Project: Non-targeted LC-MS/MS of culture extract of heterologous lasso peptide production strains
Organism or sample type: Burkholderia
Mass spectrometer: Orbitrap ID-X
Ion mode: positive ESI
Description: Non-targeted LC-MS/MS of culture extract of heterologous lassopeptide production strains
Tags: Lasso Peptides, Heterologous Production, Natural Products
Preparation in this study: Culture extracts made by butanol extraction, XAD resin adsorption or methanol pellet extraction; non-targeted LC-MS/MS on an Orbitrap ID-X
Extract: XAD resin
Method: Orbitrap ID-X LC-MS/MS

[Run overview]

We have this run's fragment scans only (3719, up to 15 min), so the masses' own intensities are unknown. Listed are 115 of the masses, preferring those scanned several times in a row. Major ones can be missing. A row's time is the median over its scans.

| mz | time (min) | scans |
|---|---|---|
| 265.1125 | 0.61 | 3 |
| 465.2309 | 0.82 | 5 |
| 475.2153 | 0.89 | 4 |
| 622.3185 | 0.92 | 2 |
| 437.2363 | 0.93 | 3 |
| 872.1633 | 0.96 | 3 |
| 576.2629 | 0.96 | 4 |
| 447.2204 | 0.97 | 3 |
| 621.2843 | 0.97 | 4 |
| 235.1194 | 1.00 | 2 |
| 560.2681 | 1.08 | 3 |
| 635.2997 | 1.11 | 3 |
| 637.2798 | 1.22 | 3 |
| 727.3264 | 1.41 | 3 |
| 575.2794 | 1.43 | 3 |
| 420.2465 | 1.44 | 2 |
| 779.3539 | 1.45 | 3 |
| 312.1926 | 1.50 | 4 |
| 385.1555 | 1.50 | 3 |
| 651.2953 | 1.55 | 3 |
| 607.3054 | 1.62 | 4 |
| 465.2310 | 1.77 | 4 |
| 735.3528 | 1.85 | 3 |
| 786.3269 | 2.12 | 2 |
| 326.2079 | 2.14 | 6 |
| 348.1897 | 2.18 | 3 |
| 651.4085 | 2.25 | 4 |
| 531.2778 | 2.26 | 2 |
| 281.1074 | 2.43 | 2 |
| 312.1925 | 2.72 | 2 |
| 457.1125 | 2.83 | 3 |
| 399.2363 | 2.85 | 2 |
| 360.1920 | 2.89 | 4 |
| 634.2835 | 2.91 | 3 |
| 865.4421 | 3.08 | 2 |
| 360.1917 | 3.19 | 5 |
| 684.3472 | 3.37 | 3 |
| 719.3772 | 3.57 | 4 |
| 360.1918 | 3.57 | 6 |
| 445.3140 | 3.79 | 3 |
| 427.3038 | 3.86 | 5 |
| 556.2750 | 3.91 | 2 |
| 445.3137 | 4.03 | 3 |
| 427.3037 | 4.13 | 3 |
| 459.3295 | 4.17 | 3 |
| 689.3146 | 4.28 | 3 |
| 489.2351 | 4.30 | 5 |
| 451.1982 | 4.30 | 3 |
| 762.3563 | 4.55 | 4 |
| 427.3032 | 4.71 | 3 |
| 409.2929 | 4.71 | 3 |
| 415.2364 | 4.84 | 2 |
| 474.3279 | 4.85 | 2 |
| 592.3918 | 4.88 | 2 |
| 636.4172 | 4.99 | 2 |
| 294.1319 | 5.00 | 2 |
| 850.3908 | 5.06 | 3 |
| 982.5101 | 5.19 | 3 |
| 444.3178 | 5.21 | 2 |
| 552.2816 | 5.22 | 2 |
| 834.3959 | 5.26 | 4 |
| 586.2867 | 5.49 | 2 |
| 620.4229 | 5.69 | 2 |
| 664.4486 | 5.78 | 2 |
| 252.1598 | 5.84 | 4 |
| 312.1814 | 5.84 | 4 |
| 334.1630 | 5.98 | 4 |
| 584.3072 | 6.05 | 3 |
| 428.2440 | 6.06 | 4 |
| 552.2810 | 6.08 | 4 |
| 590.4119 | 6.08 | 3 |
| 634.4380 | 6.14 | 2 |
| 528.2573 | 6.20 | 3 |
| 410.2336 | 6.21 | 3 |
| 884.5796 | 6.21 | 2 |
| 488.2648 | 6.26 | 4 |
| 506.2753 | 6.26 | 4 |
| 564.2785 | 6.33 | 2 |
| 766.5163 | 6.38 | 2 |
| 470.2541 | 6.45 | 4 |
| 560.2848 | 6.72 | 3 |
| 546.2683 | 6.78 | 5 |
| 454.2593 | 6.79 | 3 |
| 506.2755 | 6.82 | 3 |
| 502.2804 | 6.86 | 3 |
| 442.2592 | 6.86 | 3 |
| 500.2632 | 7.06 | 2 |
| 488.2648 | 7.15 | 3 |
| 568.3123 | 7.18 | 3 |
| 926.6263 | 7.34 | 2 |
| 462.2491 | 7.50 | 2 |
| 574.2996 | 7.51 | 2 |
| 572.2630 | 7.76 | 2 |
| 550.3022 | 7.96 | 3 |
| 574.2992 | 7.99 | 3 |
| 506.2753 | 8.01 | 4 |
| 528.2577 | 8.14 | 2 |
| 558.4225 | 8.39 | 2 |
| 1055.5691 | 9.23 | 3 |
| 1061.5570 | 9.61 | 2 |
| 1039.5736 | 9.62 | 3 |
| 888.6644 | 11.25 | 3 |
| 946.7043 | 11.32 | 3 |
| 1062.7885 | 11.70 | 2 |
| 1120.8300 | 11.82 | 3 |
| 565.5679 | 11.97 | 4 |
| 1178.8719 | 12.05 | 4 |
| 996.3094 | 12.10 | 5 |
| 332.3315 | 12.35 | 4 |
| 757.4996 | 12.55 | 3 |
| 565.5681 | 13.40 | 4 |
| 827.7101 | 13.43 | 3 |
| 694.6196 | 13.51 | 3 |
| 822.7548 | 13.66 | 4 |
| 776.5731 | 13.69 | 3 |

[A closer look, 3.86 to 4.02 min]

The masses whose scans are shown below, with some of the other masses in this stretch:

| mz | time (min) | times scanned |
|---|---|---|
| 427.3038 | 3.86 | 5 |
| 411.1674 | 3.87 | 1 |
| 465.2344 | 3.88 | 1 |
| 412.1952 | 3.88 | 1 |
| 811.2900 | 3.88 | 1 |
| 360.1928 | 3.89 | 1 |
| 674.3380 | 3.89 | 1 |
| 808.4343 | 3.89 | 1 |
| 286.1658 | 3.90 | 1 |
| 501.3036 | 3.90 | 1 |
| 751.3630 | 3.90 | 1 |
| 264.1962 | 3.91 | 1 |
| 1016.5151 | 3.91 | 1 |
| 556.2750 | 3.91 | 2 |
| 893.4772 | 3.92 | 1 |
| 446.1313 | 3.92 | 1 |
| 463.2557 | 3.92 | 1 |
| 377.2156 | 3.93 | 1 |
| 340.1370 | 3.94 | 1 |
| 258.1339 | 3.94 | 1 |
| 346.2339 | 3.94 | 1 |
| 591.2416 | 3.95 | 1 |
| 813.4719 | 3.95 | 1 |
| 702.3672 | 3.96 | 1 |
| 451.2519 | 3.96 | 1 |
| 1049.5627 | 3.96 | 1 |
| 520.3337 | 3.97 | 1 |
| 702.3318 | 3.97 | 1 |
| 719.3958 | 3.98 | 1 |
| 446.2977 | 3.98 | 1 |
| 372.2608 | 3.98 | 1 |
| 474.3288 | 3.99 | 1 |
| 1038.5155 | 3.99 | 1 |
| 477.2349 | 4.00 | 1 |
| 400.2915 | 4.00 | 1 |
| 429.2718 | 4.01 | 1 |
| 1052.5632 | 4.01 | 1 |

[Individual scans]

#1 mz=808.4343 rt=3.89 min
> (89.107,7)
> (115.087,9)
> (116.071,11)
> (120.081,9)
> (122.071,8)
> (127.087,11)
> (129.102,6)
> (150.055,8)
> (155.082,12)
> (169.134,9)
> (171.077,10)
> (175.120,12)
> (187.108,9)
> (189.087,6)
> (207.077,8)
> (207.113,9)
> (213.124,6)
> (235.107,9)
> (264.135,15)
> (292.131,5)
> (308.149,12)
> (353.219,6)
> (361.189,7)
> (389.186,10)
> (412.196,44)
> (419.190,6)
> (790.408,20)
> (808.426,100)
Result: Fragments with one fitting formula: 171.077 C7H11N2O3+, 155.082 C7H11N2O2+, 127.087 C6H11N2O+, 116.071 C5H10NO2+, 115.087 C5H11N2O+.

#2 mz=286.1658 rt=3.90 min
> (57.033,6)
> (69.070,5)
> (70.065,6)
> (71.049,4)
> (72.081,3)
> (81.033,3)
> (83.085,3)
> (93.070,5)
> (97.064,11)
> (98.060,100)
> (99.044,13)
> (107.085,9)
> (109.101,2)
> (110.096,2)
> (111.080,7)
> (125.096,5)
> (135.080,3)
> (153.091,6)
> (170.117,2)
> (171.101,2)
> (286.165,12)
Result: Fragments: 99.044 C5H7O2+, 98.060 C5H8NO+. Composition C14H24NO5+; not identified further.

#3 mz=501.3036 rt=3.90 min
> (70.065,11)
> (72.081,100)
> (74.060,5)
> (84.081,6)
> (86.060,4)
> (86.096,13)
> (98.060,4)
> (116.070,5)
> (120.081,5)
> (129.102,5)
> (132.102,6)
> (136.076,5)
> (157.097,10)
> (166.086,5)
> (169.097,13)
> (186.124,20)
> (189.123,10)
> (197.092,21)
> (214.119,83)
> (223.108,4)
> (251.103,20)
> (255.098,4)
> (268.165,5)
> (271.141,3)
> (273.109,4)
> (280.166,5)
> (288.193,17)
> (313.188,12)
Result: Best ion formula, uncertain: C22H41N6O7+. Another ion of the same compound would help confirm this.

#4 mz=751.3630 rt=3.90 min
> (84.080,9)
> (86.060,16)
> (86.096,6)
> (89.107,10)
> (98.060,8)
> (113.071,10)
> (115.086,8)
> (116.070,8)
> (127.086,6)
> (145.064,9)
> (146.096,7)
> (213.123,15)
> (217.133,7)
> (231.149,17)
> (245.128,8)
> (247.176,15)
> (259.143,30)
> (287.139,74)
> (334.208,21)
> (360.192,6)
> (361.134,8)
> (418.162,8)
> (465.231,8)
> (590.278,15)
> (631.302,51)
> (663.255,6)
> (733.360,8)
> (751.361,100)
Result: Fragments with one fitting formula: 116.070 C5H10NO2+, 113.071 C5H9N2O+, 89.107 C4H13N2+, 86.060 C4H8NO+, 84.080 C5H10N+.

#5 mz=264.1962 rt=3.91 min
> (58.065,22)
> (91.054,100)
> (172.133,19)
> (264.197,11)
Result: Fragment formulas: 172.133 C9H18NO2+, 91.054 C7H7+, 58.065 C3H8N+. Likely formula C16H26NO2 ([M]+, ion C16H26NO2+). Class: Benzene and substituted derivatives.
Structure candidates for C16H26NO2 [M]+, most likely first:
C[N+](C)(CCCCCCC(=O)O)Cc1ccccc1 (in silico): 0.18
something else: 0.82

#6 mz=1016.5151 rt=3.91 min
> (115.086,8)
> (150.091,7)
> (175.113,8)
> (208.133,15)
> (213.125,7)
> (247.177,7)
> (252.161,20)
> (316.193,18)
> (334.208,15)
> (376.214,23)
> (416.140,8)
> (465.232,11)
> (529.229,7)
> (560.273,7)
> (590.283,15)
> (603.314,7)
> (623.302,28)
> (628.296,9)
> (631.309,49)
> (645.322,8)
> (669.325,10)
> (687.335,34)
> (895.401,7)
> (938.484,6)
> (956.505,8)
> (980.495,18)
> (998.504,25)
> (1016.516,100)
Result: Precursor loses H2O to 998.504, 2 H2O to 980.495. Fragments with one fitting formula: 150.091 C9H12NO+, 115.086 C5H11N2O+.

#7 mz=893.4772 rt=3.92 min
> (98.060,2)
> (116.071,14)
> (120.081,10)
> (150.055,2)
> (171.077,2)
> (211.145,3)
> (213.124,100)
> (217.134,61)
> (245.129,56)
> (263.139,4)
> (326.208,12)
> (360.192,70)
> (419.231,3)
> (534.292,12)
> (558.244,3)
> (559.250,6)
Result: Assigned ions: 217.134 C13H17N2O+, 213.124 C10H17N2O3+. Best ion formula, uncertain: C45H65N8O11+.

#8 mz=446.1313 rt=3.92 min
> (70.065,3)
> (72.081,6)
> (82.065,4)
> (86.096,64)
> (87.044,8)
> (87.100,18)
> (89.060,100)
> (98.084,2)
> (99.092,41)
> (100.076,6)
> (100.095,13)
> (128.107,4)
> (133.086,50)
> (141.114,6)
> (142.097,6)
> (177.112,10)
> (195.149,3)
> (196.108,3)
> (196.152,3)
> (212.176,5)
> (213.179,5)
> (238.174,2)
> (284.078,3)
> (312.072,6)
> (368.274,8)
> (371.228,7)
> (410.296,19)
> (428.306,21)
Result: Fragments with one fitting formula: 99.092 C5H11N2+, 89.060 C4H9O2+, 87.044 C4H7O2+, 86.096 C5H12N+, 72.081 C4H10N+. Often a marker: 89.060 (polyethylene glycol unit), 86.096 (leucine or isoleucine immonium); isomers are possible. Candidate ion formulas, none certain: C19H20N5O8+ 0.13.

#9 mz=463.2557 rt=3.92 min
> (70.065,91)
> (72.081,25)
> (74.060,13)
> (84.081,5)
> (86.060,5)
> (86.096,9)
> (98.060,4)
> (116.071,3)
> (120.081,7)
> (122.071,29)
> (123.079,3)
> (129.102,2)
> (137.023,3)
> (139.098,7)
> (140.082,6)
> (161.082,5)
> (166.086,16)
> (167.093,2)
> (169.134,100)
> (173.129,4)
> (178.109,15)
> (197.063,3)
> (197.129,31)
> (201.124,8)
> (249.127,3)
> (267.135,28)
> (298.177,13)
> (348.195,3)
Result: Assigned ions: 267.135 C13H19N2O4+, 197.129 C10H17N2O2+, 169.134 C9H17N2O+, 122.071 C6H8N3+, 72.081 C4H10N+, 70.065 C4H8N+. Likely formula C23H34N4O6 ([M+H]+, ion C23H35N4O6+). Class: Polypeptides.
Structure candidates for C23H34N4O6 [M+H]+, most likely first:
CC(C)C(NC(=O)C1CCCN1)C(=O)NC(Cc1ccccc1)C(=O)NC(C(=O)O)C(C)O (in silico): 0.16
something else: 0.84

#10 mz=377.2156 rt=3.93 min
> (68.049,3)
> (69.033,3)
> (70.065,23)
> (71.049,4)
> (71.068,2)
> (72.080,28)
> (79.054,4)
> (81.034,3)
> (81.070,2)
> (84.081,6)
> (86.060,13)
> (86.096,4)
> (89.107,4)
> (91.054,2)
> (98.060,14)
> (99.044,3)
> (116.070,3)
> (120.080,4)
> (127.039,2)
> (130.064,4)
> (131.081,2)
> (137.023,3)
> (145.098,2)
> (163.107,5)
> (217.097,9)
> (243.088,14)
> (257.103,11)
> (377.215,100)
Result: Fragments with one fitting formula: 163.107 C6H15N2O3+, 86.060 C4H8NO+, 84.081 C5H10N+, 72.080 C4H10N+, 70.065 C4H8N+. Often a marker: 84.081 (lysine or pipecolate immonium), 70.065 (proline immonium); isomers are possible. Candidate ion formulas, none certain: C14H29N6O6+ 0.41.

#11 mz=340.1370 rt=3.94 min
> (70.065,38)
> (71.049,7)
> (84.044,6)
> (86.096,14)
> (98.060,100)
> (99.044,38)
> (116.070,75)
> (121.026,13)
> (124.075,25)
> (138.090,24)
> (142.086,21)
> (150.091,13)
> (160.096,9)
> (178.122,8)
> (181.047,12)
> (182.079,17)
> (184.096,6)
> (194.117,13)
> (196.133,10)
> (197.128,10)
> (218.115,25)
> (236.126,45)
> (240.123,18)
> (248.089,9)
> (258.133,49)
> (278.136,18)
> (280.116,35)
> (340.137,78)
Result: Precursor loses C2H4O2 to 280.116. Fragments with one fitting formula: 116.070 C5H10NO2+, 86.096 C5H12N+, 84.044 C4H6NO+, 70.065 C4H8N+. Often a marker: 70.065 (proline immonium); isomers are possible. Candidate ion formulas, none certain: C14H23NNaO7+ 0.32.

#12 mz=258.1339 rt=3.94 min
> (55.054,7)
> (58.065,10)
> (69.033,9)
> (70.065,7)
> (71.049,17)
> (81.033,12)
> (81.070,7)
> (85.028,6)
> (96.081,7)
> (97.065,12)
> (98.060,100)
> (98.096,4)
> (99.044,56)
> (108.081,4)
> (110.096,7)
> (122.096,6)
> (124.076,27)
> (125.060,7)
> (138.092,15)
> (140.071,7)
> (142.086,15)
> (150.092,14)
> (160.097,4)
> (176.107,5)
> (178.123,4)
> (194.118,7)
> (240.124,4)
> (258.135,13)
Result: Fragment formulas: 142.086 C7H12NO2+, 138.092 C8H12NO+, 124.076 C7H10NO+, 99.044 C5H7O2+, 98.060 C5H8NO+, 71.049 C4H7O+. Composition C12H20NO5+; not identified further.

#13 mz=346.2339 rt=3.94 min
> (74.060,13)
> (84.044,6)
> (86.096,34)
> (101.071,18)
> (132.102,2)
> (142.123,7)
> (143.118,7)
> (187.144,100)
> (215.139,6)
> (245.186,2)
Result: [M+H]+ of C16H31N3O5; a weak lead is Thr-Ile-Leu, CCC(C)C(NC(=O)C(N)C(C)O)C(=O)NC(CC(C)C)C(=O)O or something close to it. Class: Polypeptides.
Structure candidates for C16H31N3O5 [M+H]+, most likely first:
Thr-Ile-Leu, CCC(C)C(NC(=O)C(N)C(C)O)C(=O)NC(CC(C)C)C(=O)O: 0.09
Thr-Ile-Ile, CCC(C)C(NC(=O)C(NC(=O)C(N)C(C)O)C(C)CC)C(=O)O: 0.05
Thr-Leu-Leu, CC(C)CC(NC(=O)C(CC(C)C)NC(=O)C(N)C(C)O)C(=O)O: 0.05
Thr-Leu-Ile, CCC(C)C(NC(=O)C(CC(C)C)NC(=O)C(N)C(C)O)C(=O)O: 0.04
something else: 0.77

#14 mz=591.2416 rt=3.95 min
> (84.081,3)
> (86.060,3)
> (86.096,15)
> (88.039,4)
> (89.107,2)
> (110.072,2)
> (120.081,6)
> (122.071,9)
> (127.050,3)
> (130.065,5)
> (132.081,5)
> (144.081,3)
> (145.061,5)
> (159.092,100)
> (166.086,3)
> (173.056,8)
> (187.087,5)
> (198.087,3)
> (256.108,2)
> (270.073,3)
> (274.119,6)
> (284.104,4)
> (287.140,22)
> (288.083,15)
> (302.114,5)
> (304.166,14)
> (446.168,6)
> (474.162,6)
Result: Fragments: 287.140 C16H19N2O3+, 159.092 C10H11N2+, 86.096 C5H12N+. Best ion formula, uncertain: C26H35N6O10+.

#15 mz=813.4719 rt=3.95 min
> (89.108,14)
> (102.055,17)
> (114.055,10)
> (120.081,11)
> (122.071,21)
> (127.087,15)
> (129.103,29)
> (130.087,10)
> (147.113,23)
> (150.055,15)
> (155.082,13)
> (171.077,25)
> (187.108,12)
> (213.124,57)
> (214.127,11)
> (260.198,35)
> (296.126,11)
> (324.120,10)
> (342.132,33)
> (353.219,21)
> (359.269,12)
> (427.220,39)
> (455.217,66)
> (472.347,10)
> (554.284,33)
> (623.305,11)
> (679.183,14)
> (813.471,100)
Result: Fragments with one fitting formula: 171.077 C7H11N2O3+, 147.113 C6H15N2O2+, 129.103 C6H13N2O+, 122.071 C6H8N3+, 102.055 C4H8NO2+.

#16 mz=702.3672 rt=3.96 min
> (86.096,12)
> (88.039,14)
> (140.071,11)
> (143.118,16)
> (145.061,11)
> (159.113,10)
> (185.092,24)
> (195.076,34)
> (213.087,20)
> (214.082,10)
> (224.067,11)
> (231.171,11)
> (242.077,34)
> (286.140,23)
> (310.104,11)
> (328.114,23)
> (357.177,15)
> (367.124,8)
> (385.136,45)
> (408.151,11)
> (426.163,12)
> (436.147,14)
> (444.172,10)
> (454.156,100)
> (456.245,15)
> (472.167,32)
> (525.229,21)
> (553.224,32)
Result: Fragments with one fitting formula: 145.061 C5H9N2O3+, 143.118 C7H15N2O+, 140.071 C7H10NO2+, 88.039 C3H6NO2+, 86.096 C5H12N+.

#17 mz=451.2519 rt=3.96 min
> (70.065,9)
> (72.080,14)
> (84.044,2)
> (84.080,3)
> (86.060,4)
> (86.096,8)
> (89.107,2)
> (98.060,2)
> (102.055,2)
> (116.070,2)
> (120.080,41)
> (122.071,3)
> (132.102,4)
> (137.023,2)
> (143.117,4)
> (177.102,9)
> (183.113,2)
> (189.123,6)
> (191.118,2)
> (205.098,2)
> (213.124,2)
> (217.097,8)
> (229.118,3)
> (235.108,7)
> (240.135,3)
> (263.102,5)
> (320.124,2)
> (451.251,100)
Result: Fragments with one fitting formula: 120.080 C8H10N+, 86.096 C5H12N+, 86.060 C4H8NO+, 72.080 C4H10N+, 70.065 C4H8N+. Often a marker: 120.080 (phenylalanine immonium), 86.096 (leucine or isoleucine immonium), 70.065 (proline immonium); isomers are possible. Candidate ion formulas, none certain: C17H35N6O8+ 0.13.

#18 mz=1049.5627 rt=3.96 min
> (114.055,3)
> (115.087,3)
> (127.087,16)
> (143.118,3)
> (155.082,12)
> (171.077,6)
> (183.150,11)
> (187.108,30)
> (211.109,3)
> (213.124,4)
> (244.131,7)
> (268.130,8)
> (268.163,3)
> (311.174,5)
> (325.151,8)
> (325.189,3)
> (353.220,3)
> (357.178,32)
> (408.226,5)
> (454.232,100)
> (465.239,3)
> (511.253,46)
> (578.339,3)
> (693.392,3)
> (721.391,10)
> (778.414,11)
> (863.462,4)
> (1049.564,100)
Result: Fragments with one fitting formula: 171.077 C7H11N2O3+, 155.082 C7H11N2O2+, 127.087 C6H11N2O+.

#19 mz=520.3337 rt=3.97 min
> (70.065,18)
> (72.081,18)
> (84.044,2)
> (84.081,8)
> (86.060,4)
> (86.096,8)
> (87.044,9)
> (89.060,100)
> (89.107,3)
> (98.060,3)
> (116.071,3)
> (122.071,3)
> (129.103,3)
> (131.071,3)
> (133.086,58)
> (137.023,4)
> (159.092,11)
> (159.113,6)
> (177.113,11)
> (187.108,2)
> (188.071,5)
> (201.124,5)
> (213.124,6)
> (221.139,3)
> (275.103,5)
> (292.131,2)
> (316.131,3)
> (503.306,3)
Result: Fragments: 188.071 C11H10NO2+, 177.113 C8H17O4+, 89.060 C4H9O2+, 87.044 C4H7O2+. [M+NH4]+ of C22H46O12, probably undecaethylene glycol, OCCOCCOCCOCCOCCOCCOCCOCCOCCOCCOCCO. Class: Organooxygen compounds.
Structure candidates for C22H46O12 [M+NH4]+, most likely first:
undecaethylene glycol, OCCOCCOCCOCCOCCOCCOCCOCCOCCOCCOCCO: 0.78
something else: 0.22

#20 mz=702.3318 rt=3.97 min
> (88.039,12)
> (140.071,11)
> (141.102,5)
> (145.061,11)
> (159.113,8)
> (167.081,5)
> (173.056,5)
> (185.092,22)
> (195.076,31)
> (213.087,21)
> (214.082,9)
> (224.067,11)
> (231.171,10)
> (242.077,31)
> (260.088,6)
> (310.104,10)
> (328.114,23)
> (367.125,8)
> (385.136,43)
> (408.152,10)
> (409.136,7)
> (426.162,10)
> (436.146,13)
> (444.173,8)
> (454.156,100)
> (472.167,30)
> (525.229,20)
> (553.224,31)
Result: Likely formula C29H47N7O13 ([M+H]+, ion C29H48N7O13+). A better scan would help confirm this.

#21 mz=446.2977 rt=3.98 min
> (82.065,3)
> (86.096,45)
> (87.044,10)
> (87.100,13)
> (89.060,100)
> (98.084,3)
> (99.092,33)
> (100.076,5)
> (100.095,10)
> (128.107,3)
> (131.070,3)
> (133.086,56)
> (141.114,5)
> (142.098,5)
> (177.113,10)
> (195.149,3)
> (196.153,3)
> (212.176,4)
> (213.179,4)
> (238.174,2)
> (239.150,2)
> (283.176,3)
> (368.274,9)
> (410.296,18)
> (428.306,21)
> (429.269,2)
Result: Best ion formula, uncertain: C19H44NO10+. A better scan would help confirm this.

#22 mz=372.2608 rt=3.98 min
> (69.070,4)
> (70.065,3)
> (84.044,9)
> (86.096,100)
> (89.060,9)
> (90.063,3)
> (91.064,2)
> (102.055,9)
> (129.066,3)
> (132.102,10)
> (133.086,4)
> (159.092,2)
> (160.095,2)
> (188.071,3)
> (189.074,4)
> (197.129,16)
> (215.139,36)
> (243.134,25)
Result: Best ion formula, uncertain: C16H38NO8+. A better scan would help confirm this.

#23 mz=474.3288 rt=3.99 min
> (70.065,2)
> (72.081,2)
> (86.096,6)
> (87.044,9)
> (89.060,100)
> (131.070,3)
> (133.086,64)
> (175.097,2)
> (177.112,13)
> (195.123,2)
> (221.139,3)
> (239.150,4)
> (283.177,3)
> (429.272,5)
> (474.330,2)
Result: Likely formula C21H44O10 ([M+NH4]+, ion C21H48NO10+). Class: Organooxygen compounds.
Structure candidates for C21H44O10 [M+NH4]+, most likely first:
CCOCCOCCOCCOCCOCCOCCOCCOCCOCCOC: 0.12
something else: 0.88

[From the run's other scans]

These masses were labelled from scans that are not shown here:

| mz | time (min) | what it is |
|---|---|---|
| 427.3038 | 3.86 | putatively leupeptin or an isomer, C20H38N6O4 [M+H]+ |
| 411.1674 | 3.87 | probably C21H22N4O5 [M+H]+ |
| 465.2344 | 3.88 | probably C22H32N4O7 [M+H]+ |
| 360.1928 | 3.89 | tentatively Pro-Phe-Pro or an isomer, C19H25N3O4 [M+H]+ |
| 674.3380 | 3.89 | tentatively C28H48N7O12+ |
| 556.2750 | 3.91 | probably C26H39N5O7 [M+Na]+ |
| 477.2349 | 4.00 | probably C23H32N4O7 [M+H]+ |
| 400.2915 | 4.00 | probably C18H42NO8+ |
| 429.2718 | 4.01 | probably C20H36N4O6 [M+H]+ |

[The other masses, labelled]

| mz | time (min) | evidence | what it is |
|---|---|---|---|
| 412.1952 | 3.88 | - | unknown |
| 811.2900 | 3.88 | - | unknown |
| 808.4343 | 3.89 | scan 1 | unknown |
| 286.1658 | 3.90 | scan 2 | C14H24NO5+ |
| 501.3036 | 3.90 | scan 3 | tentatively C22H41N6O7+ |
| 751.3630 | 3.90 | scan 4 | unknown |
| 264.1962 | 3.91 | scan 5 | probably C16H26NO2 [M]+ |
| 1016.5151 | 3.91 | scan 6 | unknown |
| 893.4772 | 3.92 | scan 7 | tentatively C45H65N8O11+ |
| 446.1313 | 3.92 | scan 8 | unknown |
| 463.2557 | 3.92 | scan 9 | probably C23H34N4O6 [M+H]+ |
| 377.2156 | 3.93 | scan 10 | unknown |
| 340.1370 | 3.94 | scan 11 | unknown |
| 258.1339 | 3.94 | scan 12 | C12H20NO5+ |
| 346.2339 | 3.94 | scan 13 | tentatively Thr-Ile-Leu or an isomer, C16H31N3O5 [M+H]+ |
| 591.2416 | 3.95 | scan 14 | tentatively C26H35N6O10+ |
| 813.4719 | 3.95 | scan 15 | unknown |
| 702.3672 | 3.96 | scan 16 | unknown |
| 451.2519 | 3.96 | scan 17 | unknown |
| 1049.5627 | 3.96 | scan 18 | unknown |
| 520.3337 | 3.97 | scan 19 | likely undecaethylene glycol, C22H46O12 [M+NH4]+, usually a lab contaminant |
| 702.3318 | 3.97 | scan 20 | probably C29H47N7O13 [M+H]+ |
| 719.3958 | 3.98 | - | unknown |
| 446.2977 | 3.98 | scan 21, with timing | tentatively C19H44NO10+, though it may just be [M+NH4]+ of the molecule that gives 429.2718 (C20H36N4O6) |
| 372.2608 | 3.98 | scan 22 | tentatively C16H38NO8+ |
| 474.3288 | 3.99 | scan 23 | probably C21H44O10 [M+NH4]+ |
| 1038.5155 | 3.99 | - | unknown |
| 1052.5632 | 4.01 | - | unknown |